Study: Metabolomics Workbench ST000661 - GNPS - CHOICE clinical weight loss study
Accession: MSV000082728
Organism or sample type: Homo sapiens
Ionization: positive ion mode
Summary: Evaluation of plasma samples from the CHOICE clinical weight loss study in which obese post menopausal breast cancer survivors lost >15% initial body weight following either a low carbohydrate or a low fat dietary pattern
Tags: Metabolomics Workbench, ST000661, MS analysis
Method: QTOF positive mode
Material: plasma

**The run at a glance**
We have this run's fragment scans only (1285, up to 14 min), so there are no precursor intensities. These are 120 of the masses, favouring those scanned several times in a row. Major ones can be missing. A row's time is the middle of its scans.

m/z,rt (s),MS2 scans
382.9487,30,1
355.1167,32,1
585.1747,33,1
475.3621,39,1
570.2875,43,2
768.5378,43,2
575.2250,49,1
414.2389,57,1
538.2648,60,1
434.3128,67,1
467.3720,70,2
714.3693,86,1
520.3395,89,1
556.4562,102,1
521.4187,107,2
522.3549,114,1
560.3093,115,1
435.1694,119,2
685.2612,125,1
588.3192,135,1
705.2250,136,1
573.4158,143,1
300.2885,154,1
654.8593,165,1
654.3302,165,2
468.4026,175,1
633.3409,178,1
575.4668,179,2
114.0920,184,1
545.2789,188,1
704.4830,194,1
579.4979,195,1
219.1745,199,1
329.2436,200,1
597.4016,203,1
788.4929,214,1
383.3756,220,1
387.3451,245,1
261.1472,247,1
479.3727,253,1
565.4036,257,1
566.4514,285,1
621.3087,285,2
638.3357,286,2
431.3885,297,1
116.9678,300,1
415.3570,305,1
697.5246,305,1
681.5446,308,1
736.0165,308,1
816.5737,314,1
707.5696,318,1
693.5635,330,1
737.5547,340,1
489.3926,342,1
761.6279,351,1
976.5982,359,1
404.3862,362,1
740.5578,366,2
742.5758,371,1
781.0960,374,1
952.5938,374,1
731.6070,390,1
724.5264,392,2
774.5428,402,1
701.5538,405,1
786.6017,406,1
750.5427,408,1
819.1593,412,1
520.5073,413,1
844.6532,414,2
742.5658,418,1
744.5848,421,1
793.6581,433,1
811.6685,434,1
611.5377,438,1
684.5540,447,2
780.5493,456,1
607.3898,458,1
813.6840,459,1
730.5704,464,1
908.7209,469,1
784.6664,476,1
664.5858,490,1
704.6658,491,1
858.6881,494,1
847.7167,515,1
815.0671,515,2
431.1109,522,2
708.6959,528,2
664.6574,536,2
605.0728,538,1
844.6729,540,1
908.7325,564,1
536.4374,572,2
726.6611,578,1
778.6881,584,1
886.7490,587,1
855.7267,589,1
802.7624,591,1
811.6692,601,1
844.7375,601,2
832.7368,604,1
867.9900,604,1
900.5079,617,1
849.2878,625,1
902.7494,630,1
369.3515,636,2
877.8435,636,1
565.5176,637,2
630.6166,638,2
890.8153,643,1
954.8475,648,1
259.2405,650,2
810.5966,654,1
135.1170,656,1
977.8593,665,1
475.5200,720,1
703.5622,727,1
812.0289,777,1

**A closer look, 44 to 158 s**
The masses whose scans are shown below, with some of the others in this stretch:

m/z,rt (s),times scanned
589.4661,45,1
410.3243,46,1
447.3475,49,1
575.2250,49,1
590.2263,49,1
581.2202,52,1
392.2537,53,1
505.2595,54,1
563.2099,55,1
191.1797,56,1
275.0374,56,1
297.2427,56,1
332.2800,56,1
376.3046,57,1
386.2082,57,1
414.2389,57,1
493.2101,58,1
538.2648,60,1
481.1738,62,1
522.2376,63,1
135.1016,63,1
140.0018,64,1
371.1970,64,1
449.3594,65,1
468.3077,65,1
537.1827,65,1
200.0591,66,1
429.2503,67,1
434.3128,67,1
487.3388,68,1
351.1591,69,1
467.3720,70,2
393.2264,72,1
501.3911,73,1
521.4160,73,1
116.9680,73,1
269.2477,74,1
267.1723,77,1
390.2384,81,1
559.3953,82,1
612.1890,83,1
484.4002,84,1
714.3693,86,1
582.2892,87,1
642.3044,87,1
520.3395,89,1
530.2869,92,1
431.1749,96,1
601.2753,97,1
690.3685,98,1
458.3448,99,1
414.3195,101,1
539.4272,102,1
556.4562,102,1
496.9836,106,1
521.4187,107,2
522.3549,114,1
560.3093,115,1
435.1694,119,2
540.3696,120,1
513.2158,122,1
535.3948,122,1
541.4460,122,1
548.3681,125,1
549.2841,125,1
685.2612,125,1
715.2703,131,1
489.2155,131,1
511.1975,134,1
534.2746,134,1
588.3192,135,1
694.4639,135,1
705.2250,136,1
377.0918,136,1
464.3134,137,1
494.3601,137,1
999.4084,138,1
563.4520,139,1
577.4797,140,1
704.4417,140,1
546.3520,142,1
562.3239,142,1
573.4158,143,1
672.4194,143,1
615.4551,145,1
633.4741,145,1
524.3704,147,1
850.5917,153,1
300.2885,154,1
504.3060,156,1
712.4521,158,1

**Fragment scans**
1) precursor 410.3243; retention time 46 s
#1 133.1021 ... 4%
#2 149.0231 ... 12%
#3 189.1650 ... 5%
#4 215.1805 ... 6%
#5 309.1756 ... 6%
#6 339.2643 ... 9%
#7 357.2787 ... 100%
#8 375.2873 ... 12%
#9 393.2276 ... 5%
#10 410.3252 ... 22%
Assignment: Ion formula probably C24H44NO4+. A better scan would help confirm this.
Peaks: 133.1021: C10H13+; 149.0231: C8H5O3+; 215.1805: C16H23+; 357.2787: C24H37O2+; 410.3252: C24H44NO4+ (precursor)

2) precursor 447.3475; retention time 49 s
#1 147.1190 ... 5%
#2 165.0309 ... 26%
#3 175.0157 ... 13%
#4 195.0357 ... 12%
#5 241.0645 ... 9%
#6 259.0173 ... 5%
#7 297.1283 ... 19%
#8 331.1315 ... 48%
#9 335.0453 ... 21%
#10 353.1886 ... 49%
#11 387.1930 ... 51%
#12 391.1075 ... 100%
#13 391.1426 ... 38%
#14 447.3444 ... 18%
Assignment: Ion formula probably C28H47O4+. A better scan would help confirm this.

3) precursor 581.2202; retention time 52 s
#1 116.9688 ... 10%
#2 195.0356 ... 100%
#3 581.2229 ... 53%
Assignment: Tentative formulas, best first: C31H32F3N4O2S+, score 0.13.

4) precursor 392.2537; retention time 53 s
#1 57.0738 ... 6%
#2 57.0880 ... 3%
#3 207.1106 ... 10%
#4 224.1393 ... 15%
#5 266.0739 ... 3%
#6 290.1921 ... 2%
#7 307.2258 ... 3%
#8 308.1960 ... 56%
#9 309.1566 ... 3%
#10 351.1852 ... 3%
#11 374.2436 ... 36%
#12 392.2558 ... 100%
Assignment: C21H34N3O4+; most likely C21H33N3O4 as [M+H]+. No structure assigned. Likely class: Benzene and substituted derivatives.
Ranked candidates for C21H33N3O4 [M+H]+: CC(C)(C)C(=O)Nc1cc(NC(=O)C(C)(C)C)c(O)c(NC(=O)C(C)(C)C)c1 (in silico) 4%; CC(C)CC(=O)Nc1cc(NC(=O)CC(C)C)c(O)c(NC(=O)CC(C)C)c1 (in silico) 4%; CCCCC(=O)Nc1cc(NC(=O)CCCC)c(O)c(NC(=O)CCCC)c1 (in silico) 3%; something else 89%
Peaks: 224.1393: C11H18N3O2+; 308.1960: C16H26N3O3+; 374.2436: C21H32N3O3+; 392.2558: C21H34N3O4+ (precursor)

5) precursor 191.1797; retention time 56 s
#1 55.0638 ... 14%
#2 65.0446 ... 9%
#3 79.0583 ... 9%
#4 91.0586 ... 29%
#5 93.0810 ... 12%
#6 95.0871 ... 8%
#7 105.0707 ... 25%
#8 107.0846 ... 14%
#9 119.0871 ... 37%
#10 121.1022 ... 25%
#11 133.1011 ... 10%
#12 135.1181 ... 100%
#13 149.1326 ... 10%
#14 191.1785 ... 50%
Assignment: The ion is C14H23+. A better scan would help confirm this.

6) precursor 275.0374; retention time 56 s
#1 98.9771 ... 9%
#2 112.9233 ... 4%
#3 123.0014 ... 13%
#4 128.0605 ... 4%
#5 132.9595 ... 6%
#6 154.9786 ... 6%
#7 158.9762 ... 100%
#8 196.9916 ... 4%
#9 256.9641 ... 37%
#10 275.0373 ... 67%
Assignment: Likely inorganic or metal-containing ion.

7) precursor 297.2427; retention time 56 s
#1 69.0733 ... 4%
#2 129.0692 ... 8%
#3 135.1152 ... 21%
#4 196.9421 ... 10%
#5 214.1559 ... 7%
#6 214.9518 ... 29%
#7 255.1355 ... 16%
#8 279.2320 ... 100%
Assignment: Mass differences fit H2O to 279.2320. Tentative formulas, best first: C18H33O3+, score 0.88. The first would be C18H32O3 as [M+H]+. Under C18H33O3+: assigned product ions: 279.2320 C18H31O2+, 129.0692 C10H9+.

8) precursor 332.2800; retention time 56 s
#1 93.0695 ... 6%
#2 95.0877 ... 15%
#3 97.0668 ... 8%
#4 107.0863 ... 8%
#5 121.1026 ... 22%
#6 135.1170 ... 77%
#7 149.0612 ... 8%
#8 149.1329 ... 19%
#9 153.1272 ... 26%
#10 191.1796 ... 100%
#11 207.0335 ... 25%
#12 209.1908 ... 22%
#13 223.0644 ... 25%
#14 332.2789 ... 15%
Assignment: The ion is C18H38NO4+. A better scan would help confirm this. Much of the strong signal is not assigned to this ion.

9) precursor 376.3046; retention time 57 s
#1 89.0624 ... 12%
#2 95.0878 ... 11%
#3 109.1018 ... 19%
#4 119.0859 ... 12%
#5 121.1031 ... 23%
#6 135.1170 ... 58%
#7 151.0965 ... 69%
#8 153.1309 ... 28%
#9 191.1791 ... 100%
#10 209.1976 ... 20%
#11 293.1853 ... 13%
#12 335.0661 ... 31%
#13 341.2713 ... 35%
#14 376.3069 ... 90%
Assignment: C20H42NO5+; most likely C20H38O5 as [M+NH4]+. No structure assigned. A better scan would help confirm this.
Peaks: 109.1018: C8H13+; 119.0859: C9H11+; 135.1170: C10H15+; 151.0965: C6H15O4+; 191.1791: C14H23+; 376.3069: C20H42NO5+ (precursor)

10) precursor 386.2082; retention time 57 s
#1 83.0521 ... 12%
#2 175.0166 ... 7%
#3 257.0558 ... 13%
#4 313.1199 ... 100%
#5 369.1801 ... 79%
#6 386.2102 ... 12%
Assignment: Tentative formulas, best first: C21H28N3O4+, score 0.45.

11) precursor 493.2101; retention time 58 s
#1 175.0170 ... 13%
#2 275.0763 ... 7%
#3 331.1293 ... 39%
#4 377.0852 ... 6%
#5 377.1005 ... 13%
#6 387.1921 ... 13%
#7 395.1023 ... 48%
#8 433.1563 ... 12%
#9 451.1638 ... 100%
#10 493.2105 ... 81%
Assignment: Ion formula probably C22H39O8P2+. This ion alone may not settle the call.
Peaks: 395.1023: C15H25O8P2+; 433.1563: C19H31O7P2+; 451.1638: C19H33O8P2+; 493.2105: C22H39O8P2+ (precursor)

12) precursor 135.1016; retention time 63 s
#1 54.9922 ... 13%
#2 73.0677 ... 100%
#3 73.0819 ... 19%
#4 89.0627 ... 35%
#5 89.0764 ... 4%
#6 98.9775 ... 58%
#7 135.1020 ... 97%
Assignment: C6H15O3+; most likely C6H14O3 as [M+H]+. No structure assigned. Much of the strong signal is not assigned to this ion.

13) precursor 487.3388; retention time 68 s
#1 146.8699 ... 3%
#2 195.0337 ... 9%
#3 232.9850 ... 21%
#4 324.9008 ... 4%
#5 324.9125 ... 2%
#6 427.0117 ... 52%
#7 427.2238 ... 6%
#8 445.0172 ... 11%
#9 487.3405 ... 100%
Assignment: Ion formula probably C28H48NaO5+. This ion alone may not settle the call.

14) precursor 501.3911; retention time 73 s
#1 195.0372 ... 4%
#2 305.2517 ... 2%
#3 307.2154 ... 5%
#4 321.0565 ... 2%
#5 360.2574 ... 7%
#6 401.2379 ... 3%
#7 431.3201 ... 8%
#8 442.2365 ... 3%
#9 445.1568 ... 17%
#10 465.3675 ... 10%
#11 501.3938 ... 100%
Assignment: Ion formula probably C32H53O4+. A better scan would help confirm this.

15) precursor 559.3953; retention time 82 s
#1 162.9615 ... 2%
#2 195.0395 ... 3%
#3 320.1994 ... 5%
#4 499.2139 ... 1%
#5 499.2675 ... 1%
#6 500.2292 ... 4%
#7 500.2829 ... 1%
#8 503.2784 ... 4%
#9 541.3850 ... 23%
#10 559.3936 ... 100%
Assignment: Mass differences fit H2O to 541.3850. Tentative formulas, best first: C29H55N2O8+, score 0.87. The first would be C29H54N2O8 as [M+H]+. Under C29H55N2O8+: fragment formulas: 541.3850 C29H53N2O7+, 195.0395 C8H7N2O4+.

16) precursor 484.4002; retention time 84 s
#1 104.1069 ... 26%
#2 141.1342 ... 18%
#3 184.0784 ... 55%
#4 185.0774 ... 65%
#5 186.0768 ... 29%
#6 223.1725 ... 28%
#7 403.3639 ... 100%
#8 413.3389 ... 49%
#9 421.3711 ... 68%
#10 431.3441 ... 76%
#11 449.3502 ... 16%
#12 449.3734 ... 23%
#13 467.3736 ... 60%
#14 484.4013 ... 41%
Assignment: Mass differences fit NH3 to 467.3736. Small ions: 104.1069 C5H14NO+.

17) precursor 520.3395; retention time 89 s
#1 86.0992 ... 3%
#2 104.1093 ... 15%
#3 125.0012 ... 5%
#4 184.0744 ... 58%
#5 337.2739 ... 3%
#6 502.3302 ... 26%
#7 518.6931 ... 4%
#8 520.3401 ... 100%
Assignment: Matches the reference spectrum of LPC 18:2: C26H50NO7P, ion [M+H]+.
Peaks: 184.0744: C5H15NO4P+; 337.2739: C21H37O3+; 502.3302: C26H49NO6P+; 520.3401: C26H51NO7P+ (precursor)

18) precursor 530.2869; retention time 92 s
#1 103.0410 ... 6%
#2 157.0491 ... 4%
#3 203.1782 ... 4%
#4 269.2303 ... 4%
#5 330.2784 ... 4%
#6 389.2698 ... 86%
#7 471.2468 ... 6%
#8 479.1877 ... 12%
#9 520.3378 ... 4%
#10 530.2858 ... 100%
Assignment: Ion formula probably C26H45NO8P+. This ion alone may not settle the call.
Peaks: 157.0491: C7H9O4+; 330.2784: C22H36NO+; 389.2698: C24H37O4+; 530.2858: C26H45NO8P+ (precursor)

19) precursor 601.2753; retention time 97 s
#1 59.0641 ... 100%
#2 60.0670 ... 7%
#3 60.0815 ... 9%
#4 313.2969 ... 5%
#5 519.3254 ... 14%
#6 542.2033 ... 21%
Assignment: Mass differences fit C3H9N to 542.2033. Small ions: 60.0815 C3H10N+.

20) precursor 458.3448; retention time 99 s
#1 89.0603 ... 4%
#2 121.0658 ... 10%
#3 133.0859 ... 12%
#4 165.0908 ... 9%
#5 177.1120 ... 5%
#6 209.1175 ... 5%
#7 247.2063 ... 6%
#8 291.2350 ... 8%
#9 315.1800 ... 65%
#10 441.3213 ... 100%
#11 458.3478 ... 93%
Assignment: C25H48NO6+; most likely C25H44O6 as [M+NH4]+. No structure assigned.
Ranked candidates for C25H44O6 [M+NH4]+: CCCCCCC(C)(C)c1ccc(OCCOCCOCCOCCOCCO)cc1 50%; CCCCCCCCCc1ccc(OCCOCCOCCOCCOCCO)cc1 6%; CCC(C)CCC(CC)c1ccc(OCCOCCOCCOCCOCCO)cc1 4%; CCCCCC(C)(CC)c1ccc(OCCOCCOCCOCCOCCO)cc1 4%; something else 36%
Peaks: 121.0658: C8H9O+; 165.0908: C10H13O2+; 209.1175: C12H17O3+; 247.2063: C17H27O+; 315.1800: C16H27O6+; 441.3213: C25H45O6+; 458.3478: C25H48NO6+ (precursor)

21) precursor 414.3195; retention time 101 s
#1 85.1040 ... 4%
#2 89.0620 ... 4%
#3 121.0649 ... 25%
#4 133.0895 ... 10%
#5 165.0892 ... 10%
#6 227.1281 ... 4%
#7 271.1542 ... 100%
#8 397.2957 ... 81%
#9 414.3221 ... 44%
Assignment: C23H44NO5+; most likely C23H40O5 as [M+NH4]+. No structure assigned.
Peaks: 121.0649: C8H9O+; 227.1281: C12H19O4+; 271.1542: C14H23O5+; 397.2957: C23H41O5+; 414.3221: C23H44NO5+ (precursor)

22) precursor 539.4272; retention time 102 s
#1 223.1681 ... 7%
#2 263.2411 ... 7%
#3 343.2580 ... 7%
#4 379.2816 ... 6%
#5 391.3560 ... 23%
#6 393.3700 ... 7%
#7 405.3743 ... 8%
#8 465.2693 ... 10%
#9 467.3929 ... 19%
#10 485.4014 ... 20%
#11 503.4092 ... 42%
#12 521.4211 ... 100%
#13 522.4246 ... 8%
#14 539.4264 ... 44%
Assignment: Ion formula probably C32H59O6+. A better scan would help confirm this.
Ranked candidates for C32H58O6 [M+H]+: 13,20-dioxodotriacontanedioic acid, O=C(O)CCCCCCCCCCCC(=O)CCCCCCC(=O)CCCCCCCCCCCC(=O)O 10%; something else 90%
Peaks: 391.3560: C26H47O2+; 405.3743: C27H49O2+; 485.4014: C32H53O3+; 503.4092: C32H55O4+; 521.4211: C32H57O5+; 539.4264: C32H59O6+ (precursor)

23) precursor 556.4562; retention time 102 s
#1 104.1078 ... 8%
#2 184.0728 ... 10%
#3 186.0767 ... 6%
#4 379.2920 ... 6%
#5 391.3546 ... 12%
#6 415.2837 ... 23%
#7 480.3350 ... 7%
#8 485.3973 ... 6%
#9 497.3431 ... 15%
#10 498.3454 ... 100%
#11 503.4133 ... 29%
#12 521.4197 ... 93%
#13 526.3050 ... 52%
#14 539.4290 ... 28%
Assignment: Mass differences fit NH3 to 539.4290, H2O + NH3 to 521.4197. Small ions: 104.1078 C5H14NO+.

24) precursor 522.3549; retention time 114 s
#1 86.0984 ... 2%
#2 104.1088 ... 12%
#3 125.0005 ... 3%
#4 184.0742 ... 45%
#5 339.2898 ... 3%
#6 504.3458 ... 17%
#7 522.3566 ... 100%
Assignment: The ion is C26H53NO7P+. Likely class: Glycerophospholipids.
Peaks: 125.0005: C2H6O4P+; 184.0742: C5H15NO4P+; 339.2898: C21H39O3+; 504.3458: C26H51NO6P+; 522.3566: C26H53NO7P+ (precursor)

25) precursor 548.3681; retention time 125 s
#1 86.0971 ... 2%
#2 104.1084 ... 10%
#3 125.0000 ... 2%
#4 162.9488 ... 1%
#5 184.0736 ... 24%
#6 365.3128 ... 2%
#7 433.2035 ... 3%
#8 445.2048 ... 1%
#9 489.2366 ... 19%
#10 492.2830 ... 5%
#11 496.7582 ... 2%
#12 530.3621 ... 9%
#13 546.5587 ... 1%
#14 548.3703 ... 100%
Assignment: Level 3: LPC 20:2 | C28H54NO7P | [M+H]+. Double-bond position and branching are not determined.
Peaks: 86.0971: C5H12N+; 125.0000: C2H6O4P+; 184.0736: C5H15NO4P+; 530.3621: C28H53NO6P+; 548.3703: C28H55NO7P+ (precursor)

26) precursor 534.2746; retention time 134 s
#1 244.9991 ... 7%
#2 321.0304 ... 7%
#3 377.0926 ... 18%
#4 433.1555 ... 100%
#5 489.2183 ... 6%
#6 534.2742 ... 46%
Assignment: Tentative formulas, best first: C25H46NO7P2+, score 0.28.

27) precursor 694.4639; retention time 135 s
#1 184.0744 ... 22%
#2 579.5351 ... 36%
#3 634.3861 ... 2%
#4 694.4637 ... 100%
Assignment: Ion formula probably C35H69NO10P+.

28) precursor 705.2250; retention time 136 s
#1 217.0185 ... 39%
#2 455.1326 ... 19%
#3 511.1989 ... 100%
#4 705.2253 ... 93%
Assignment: Tentative formulas, best first: C35H40F2O11P+, score 0.81. The first would be C35H39F2O11P as [M+H]+.

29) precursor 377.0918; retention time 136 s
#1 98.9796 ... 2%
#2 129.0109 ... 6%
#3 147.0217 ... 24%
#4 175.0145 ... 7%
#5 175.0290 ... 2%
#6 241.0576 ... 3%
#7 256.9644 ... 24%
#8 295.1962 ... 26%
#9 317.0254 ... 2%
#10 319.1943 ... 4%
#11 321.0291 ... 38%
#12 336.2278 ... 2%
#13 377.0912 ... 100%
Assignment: Probably not a sample metabolite as such: iron adduct ion, FeC17H23NO5+. A better scan would help confirm this.

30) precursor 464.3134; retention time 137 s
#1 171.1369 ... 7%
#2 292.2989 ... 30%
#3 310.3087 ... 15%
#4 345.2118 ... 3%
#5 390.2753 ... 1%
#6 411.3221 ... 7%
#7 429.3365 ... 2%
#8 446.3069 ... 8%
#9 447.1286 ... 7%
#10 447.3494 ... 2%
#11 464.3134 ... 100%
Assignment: The ion is C23H47NO6P+. A better scan would help confirm this.

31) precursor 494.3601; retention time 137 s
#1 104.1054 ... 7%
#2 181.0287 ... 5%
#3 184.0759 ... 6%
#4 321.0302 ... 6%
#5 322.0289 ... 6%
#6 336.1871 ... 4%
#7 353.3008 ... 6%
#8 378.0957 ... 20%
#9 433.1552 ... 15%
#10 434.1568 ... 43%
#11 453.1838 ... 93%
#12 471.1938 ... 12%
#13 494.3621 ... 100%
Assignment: Ion formula probably C25H53NO6P+. Much of the strong signal is not assigned to this ion.

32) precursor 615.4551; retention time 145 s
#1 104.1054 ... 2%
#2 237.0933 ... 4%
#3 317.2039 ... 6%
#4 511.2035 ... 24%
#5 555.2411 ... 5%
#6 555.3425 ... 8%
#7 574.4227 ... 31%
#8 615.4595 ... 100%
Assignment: Ion formula probably C36H64NaO6+. This ion alone may not settle the call.

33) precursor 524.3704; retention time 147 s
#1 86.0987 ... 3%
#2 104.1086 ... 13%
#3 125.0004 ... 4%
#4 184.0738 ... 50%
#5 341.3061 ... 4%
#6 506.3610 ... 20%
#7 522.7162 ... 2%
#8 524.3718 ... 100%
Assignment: [M+H]+ of LPC 18:0, C26H54NO7P; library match, given at the level the spectrum supports.
Peaks: 125.0004: C2H6O4P+; 184.0738: C5H15NO4P+; 341.3061: C21H41O3+; 506.3610: C26H53NO6P+; 524.3718: C26H55NO7P+ (precursor)

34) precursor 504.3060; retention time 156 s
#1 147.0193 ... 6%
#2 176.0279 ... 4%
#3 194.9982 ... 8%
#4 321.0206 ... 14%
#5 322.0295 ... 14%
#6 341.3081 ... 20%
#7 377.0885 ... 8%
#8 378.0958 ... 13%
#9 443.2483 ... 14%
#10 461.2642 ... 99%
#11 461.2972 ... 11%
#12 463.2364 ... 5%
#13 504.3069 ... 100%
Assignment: Likely the lipid LPE 18:0 (C23H48NO7P, [M+Na]+). A better scan would help confirm this.
Peaks: 147.0193: C3H9NaO3P+; 461.2642: C21H43NaO7P+; 504.3069: C23H48NNaO7P+ (precursor)

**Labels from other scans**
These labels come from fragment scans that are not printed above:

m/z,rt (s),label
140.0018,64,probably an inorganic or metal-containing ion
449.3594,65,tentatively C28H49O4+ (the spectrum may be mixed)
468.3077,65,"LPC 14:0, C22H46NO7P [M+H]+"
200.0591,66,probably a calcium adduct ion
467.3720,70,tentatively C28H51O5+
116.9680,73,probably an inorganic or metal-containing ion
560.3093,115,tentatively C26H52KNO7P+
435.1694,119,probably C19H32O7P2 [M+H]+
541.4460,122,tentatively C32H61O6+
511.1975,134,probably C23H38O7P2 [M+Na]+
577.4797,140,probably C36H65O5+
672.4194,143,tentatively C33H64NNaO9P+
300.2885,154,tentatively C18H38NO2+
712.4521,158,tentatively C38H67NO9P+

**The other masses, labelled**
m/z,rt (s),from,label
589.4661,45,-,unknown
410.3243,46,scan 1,tentatively C24H44NO4+
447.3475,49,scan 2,tentatively C28H47O4+
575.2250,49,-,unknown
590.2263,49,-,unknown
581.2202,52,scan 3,unknown
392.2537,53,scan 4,probably C21H33N3O4 [M+H]+
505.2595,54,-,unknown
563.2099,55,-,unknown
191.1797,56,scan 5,probably C14H23+
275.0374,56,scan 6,probably an inorganic or metal-containing ion
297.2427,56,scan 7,unknown
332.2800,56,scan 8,probably C18H38NO4+ (the spectrum may be mixed)
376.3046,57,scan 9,probably C20H38O5 [M+NH4]+
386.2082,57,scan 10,unknown
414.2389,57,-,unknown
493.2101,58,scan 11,tentatively C22H39O8P2+
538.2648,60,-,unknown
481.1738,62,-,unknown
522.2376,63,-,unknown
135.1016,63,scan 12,probably C6H14O3 [M+H]+ (the spectrum may be mixed)
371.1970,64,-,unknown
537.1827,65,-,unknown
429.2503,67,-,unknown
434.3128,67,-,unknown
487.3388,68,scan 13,tentatively C28H48NaO5+
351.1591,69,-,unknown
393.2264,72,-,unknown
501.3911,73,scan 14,tentatively C32H53O4+
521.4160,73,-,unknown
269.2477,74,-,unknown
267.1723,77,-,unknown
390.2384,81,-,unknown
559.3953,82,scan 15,unknown
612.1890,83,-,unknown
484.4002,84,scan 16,unknown
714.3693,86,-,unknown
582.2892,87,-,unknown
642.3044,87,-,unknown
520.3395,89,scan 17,"putatively LPC 18:2, C26H50NO7P [M+H]+"
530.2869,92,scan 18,tentatively C26H45NO8P+
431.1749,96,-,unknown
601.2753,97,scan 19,unknown
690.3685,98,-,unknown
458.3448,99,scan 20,probably C25H44O6 [M+NH4]+
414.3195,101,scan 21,probably C23H40O5 [M+NH4]+
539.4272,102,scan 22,tentatively C32H59O6+
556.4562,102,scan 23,unknown
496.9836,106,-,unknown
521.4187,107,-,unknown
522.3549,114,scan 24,C26H53NO7P+
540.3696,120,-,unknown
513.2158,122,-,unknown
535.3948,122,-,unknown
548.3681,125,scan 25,"LPC 20:2, C28H54NO7P [M+H]+"
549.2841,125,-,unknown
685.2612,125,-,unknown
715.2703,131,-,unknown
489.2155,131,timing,probably [M+H]+ of the molecule that gives 511.1975 (C23H38O7P2)
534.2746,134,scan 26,unknown
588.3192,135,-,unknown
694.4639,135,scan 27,tentatively C35H69NO10P+
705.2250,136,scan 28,unknown
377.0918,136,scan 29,probably an iron adduct ion
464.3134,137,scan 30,probably C23H47NO6P+
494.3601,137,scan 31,tentatively C25H53NO6P+ (the spectrum may be mixed)
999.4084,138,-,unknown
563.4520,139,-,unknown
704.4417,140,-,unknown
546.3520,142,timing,probably [M+Na]+ of the molecule that gives 524.3704 (putatively LPC 18:0)
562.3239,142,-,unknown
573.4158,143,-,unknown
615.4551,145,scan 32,tentatively C36H64NaO6+
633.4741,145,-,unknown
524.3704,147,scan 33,"putatively LPC 18:0, C26H54NO7P [M+H]+"
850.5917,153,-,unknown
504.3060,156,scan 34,"likely LPE 18:0, C23H48NO7P [M+Na]+"

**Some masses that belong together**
- At 134 s, 2 masses probably come from one molecule, C23H38O7P2: 511.1975 [M+Na]+ and 489.2155 [M+H]+.
- At 147 s, 2 masses probably come from one molecule, putatively LPC 18:0 (C26H54NO7P): 524.3704 [M+H]+ and 546.3520 [M+Na]+.